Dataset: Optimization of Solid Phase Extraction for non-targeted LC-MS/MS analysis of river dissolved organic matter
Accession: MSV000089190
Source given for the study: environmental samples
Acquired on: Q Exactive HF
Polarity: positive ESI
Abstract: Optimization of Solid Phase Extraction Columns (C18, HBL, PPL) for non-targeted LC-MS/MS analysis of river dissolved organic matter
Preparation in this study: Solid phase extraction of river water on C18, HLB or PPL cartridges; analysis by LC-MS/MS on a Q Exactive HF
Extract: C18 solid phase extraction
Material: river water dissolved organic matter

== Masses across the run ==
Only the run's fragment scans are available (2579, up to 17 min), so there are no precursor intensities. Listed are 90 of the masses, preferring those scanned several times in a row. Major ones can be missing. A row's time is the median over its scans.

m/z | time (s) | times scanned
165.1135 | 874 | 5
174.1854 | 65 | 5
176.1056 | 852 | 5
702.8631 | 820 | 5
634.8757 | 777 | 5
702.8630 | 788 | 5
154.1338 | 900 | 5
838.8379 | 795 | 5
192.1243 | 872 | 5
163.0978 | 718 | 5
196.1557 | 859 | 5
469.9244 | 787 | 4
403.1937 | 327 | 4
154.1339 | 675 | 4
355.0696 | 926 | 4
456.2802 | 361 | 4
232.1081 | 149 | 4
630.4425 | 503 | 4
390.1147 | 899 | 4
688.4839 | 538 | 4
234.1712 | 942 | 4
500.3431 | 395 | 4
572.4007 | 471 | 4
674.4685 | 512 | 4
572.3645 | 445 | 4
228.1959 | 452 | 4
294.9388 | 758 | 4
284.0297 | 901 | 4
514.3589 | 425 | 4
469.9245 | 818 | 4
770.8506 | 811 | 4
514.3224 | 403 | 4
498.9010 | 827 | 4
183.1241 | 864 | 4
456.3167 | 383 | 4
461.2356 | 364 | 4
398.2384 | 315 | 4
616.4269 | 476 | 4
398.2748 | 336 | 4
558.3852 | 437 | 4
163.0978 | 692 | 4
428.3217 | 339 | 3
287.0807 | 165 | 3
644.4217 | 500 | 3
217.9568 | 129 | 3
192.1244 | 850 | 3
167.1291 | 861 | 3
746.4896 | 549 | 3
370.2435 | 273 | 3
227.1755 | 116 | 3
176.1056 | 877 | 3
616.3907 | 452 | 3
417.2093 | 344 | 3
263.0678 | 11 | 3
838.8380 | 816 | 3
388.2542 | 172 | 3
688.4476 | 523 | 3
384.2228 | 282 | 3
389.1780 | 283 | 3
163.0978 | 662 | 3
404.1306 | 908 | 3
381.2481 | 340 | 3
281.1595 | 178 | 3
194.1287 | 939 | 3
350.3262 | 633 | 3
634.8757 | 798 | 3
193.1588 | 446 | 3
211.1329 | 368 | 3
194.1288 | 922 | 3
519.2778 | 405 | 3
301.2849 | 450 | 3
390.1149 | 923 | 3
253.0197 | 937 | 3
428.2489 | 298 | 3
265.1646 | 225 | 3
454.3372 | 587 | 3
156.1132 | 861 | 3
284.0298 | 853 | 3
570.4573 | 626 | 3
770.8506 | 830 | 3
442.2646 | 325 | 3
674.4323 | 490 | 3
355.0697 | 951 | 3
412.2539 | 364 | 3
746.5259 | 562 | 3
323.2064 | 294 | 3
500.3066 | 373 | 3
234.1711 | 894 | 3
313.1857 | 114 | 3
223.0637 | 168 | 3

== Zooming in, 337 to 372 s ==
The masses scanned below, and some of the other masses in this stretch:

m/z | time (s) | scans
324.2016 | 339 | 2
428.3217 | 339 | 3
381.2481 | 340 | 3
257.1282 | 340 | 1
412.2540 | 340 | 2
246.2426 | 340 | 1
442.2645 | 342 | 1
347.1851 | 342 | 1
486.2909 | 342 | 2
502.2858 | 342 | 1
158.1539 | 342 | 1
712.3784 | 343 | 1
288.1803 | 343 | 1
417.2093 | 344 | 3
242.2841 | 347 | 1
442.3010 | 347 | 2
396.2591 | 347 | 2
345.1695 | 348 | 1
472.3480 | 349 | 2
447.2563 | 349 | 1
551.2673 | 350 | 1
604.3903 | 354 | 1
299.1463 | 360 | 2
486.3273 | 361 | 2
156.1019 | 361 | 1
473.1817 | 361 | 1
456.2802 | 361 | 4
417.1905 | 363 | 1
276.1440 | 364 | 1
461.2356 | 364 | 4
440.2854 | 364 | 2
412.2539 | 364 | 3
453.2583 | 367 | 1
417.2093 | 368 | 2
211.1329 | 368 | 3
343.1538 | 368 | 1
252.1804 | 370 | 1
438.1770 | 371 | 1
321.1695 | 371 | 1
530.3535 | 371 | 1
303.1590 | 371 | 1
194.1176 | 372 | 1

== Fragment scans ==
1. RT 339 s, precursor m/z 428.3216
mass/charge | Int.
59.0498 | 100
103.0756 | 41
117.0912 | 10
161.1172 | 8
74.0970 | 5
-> C20H46NO8+; most likely C20H42O8 as [M+NH4]+. No structure assigned. (p = 0.98). Class: Organooxygen compounds.
Chance of each structure for C20H42O8 [M+NH4]+: CC(O)COC(C)COC(C)COC(C)COC(C)COC(C)COCCO (in silico) 0.13; CC(CO)OCC(C)OCC(C)OCC(C)OCC(C)OCC(C)OCCO (in silico) 0.04; not listed 0.83

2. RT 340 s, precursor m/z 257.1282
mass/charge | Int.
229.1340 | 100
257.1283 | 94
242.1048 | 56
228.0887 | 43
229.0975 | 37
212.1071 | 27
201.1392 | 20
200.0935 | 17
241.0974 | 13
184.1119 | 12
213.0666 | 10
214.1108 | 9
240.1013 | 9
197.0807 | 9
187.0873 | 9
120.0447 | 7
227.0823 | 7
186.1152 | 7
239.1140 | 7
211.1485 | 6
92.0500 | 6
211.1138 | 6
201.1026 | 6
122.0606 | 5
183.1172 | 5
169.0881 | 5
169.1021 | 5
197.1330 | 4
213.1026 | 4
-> Fragments: 229.1340 C14H17N2O+, 229.0975 C13H13N2O2+, 212.1071 C14H14NO+. Composition C15H17N2O2+; not identified further. (p = 1.00)

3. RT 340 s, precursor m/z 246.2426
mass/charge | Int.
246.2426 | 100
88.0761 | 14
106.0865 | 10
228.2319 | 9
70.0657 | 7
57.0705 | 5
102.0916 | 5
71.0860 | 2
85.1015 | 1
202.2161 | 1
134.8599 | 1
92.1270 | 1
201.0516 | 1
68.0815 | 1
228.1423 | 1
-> Assigned ions: 228.2319 C14H30NO+, 202.2161 C12H28NO+, 85.1015 C6H13+, 71.0860 C5H11+, 57.0705 C4H9+. Composition C14H32NO2+; not identified further. (p = 1.00)

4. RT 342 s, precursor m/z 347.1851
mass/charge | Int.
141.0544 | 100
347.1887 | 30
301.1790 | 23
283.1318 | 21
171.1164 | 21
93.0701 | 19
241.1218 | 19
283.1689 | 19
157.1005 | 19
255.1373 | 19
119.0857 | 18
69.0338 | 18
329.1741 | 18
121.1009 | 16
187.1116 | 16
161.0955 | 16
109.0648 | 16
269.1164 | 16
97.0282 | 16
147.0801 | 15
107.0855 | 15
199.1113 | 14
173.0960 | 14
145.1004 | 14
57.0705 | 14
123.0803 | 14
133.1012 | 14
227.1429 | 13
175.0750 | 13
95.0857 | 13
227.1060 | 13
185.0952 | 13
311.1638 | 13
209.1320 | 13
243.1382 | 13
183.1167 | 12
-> C20H27O5+; most likely C20H26O5 as [M+H]+. No structure assigned. (p = 0.84)

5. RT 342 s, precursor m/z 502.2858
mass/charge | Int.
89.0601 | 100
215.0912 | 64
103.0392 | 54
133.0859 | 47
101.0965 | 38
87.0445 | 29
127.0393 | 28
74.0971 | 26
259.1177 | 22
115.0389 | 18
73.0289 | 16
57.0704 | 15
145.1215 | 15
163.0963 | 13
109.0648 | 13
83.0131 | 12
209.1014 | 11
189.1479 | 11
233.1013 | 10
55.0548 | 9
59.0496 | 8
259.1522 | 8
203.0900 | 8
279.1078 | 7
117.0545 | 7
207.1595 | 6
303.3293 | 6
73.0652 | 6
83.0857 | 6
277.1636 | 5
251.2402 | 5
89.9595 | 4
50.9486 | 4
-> Tentative composition C21H44NO12+. (p = 0.89)

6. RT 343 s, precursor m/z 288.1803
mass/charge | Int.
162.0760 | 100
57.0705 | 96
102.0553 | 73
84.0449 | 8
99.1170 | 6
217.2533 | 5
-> Peaks explained: 162.0760 C6H12NO4+, 102.0553 C4H8NO2+, 84.0449 C4H6NO+, 57.0705 C4H9+. C14H26NO5+; most likely C14H25NO5 as [M+H]+. No structure assigned. (p = 0.99) Class: Carboxylic acids and derivatives.

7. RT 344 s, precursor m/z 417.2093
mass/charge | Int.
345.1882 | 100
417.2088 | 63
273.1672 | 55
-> C18H34NaO9+; most likely C18H34O9 as [M+Na]+. No structure assigned. (p = 0.92). Class: Carboxylic acids and derivatives.
Chance of each structure for C18H34O9 [M+Na]+: O=C(O)CCOCCCOCCCOCCCOCCCOCCC(=O)O (in silico) 0.15; C=CCOCCOCCOCCOCCOCCOCCOCCC(=O)O 0.08; not listed 0.77

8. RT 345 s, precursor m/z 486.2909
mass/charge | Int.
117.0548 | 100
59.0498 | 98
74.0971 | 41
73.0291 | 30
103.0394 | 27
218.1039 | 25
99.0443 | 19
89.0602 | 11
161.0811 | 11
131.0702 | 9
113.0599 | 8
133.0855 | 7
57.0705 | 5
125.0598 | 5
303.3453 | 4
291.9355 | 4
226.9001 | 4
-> Composition C21H44NO11+; not identified further. (p = 0.99) Class: Carboxylic acids and derivatives.

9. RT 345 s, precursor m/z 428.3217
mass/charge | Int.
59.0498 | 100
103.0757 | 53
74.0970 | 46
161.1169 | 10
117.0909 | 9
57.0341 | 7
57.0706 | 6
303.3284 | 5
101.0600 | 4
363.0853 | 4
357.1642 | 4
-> Composition C20H46NO8+; not identified further. (p = 0.98) Class: Organooxygen compounds.

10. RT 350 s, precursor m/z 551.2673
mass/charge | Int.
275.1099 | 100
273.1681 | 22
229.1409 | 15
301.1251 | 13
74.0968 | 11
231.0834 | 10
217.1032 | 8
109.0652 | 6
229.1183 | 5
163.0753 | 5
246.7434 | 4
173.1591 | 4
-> By mass alone: 109.0652 C7H9O+, 74.0968 C4H12N+.

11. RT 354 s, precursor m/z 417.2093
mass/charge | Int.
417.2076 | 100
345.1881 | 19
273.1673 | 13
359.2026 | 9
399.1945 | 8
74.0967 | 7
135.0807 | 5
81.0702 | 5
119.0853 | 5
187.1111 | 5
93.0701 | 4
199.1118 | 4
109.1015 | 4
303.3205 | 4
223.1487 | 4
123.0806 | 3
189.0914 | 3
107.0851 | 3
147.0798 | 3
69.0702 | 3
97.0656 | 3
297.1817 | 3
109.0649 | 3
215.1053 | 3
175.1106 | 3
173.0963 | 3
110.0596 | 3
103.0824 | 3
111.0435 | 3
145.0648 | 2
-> C18H34NaO9+; most likely C18H34O9 as [M+Na]+. No structure assigned. (p = 0.91) Class: Carboxylic acids and derivatives. Another ion of the same compound would help confirm this.

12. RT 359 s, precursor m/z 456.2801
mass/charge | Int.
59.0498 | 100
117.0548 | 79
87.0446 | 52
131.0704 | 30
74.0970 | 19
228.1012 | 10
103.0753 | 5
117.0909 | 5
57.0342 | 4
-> Fragment formulas: 117.0548 C5H9O3+, 59.0498 C3H7O+. C20H42NO10+; most likely C20H38O10 as [M+NH4]+. No structure assigned. (p = 0.91)

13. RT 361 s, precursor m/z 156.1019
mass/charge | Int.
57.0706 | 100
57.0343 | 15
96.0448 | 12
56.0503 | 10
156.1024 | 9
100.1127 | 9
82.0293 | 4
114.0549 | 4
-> C8H14NO2+; most likely C8H13NO2 as [M+H]+. No structure assigned. (p = 0.71)

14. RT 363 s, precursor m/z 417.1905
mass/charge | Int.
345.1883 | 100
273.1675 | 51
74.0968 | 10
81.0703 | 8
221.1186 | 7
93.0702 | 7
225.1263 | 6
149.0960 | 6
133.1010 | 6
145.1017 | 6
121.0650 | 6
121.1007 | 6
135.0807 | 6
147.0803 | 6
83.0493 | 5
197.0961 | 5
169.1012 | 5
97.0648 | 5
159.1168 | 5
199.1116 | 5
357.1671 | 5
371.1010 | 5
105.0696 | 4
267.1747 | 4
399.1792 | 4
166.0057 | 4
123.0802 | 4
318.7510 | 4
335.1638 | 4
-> By mass alone: 149.0960 C10H13O+, 133.1010 C10H13+, 93.0702 C7H9+, 81.0703 C6H9+, 74.0968 C4H12N+.

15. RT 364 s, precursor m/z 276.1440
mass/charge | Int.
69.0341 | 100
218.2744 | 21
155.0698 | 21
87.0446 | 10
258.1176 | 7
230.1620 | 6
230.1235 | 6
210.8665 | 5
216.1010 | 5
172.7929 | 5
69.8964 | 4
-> Composition C12H22NO6+; not identified further. This scan alone may not settle the call. (p = 0.97)

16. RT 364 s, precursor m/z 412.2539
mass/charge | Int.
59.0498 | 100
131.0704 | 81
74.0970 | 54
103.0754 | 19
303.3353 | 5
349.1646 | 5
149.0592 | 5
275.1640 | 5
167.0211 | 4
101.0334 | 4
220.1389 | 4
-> Composition C18H38NO9+; not identified further. (p = 0.97)

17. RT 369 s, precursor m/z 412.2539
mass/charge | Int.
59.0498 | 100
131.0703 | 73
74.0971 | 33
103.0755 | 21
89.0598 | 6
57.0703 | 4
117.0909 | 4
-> Composition C18H38NO9+; not identified further. (p = 0.97)

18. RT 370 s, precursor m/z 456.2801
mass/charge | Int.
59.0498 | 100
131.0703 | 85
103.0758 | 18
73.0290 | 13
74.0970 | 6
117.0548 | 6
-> Peaks explained: 131.0703 C6H11O3+, 59.0498 C3H7O+. C20H42NO10+; most likely C20H38O10 as [M+NH4]+. No structure assigned. (p = 0.94)

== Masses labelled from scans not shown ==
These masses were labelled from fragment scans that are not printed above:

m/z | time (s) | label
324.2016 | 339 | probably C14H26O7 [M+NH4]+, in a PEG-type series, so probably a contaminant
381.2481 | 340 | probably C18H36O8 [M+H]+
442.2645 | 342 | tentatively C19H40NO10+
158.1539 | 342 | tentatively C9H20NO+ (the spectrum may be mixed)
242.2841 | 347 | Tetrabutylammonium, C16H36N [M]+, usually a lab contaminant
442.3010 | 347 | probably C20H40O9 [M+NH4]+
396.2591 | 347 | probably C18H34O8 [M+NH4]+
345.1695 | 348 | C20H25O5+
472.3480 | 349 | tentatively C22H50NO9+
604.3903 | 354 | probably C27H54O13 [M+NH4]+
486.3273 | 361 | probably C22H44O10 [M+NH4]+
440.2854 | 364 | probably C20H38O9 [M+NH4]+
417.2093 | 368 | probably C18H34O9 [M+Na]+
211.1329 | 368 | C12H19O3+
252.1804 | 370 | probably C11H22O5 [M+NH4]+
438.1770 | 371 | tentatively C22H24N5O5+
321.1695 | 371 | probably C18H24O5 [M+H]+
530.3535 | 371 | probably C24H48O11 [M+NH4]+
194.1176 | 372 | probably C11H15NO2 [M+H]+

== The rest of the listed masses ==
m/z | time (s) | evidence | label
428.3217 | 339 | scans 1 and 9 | probably C20H42O8 [M+NH4]+
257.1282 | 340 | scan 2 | C15H17N2O2+
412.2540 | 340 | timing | probably [M+NH4]+ of the molecule that gives 417.2093 (C18H34O9)
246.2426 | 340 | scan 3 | C14H32NO2+
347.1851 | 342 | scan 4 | probably C20H26O5 [M+H]+
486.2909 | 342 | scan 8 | C21H44NO11+
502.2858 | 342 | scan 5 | tentatively C21H44NO12+
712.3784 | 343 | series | probably a PEG-type polymer or detergent, in a series 44.026 Da apart in neutral mass
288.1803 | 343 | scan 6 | probably C14H25NO5 [M+H]+
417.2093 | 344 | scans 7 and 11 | probably C18H34O9 [M+Na]+
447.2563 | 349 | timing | probably [M+Na]+ of the molecule that gives 442.3010 (C20H40O9)
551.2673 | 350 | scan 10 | not assigned
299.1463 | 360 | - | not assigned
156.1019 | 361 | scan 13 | probably C8H13NO2 [M+H]+
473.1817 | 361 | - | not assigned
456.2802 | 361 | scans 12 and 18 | probably C20H38O10 [M+NH4]+, in a PEG-type series, so probably a contaminant
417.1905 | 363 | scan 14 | not assigned
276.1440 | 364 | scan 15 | probably C12H22NO6+
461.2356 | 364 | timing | probably [M+Na]+ of the molecule that gives 456.2802 (C20H38O10), in a PEG-type series, so probably a contaminant
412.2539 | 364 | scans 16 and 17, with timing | probably [M+NH4]+ of the molecule that gives 417.2093 (C18H34O9)
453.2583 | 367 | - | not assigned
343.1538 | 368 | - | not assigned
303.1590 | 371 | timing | probably [M+H-H2O]+ of the molecule that gives 321.1695 (C18H24O5)

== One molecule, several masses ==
- At 344 s, 2 masses probably come from one molecule, C18H34O9: 417.2093 [M+Na]+ and 412.2540 [M+NH4]+.
- At 347 s, 2 masses probably come from one molecule, C20H40O9: 442.3010 [M+NH4]+ and 447.2563 [M+Na]+.
- At 361 s, 2 masses probably come from one molecule, C20H38O10, in a PEG-type series, so probably a contaminant: 456.2802 [M+NH4]+ and 461.2356 [M+Na]+.
- At 368 s, 2 masses probably come from one molecule, C18H34O9: 417.2093 [M+Na]+ and 412.2539 [M+NH4]+.
- At 371 s, 2 masses probably come from one molecule, C18H24O5: 321.1695 [M+H]+ and 303.1590 [M+H-H2O]+.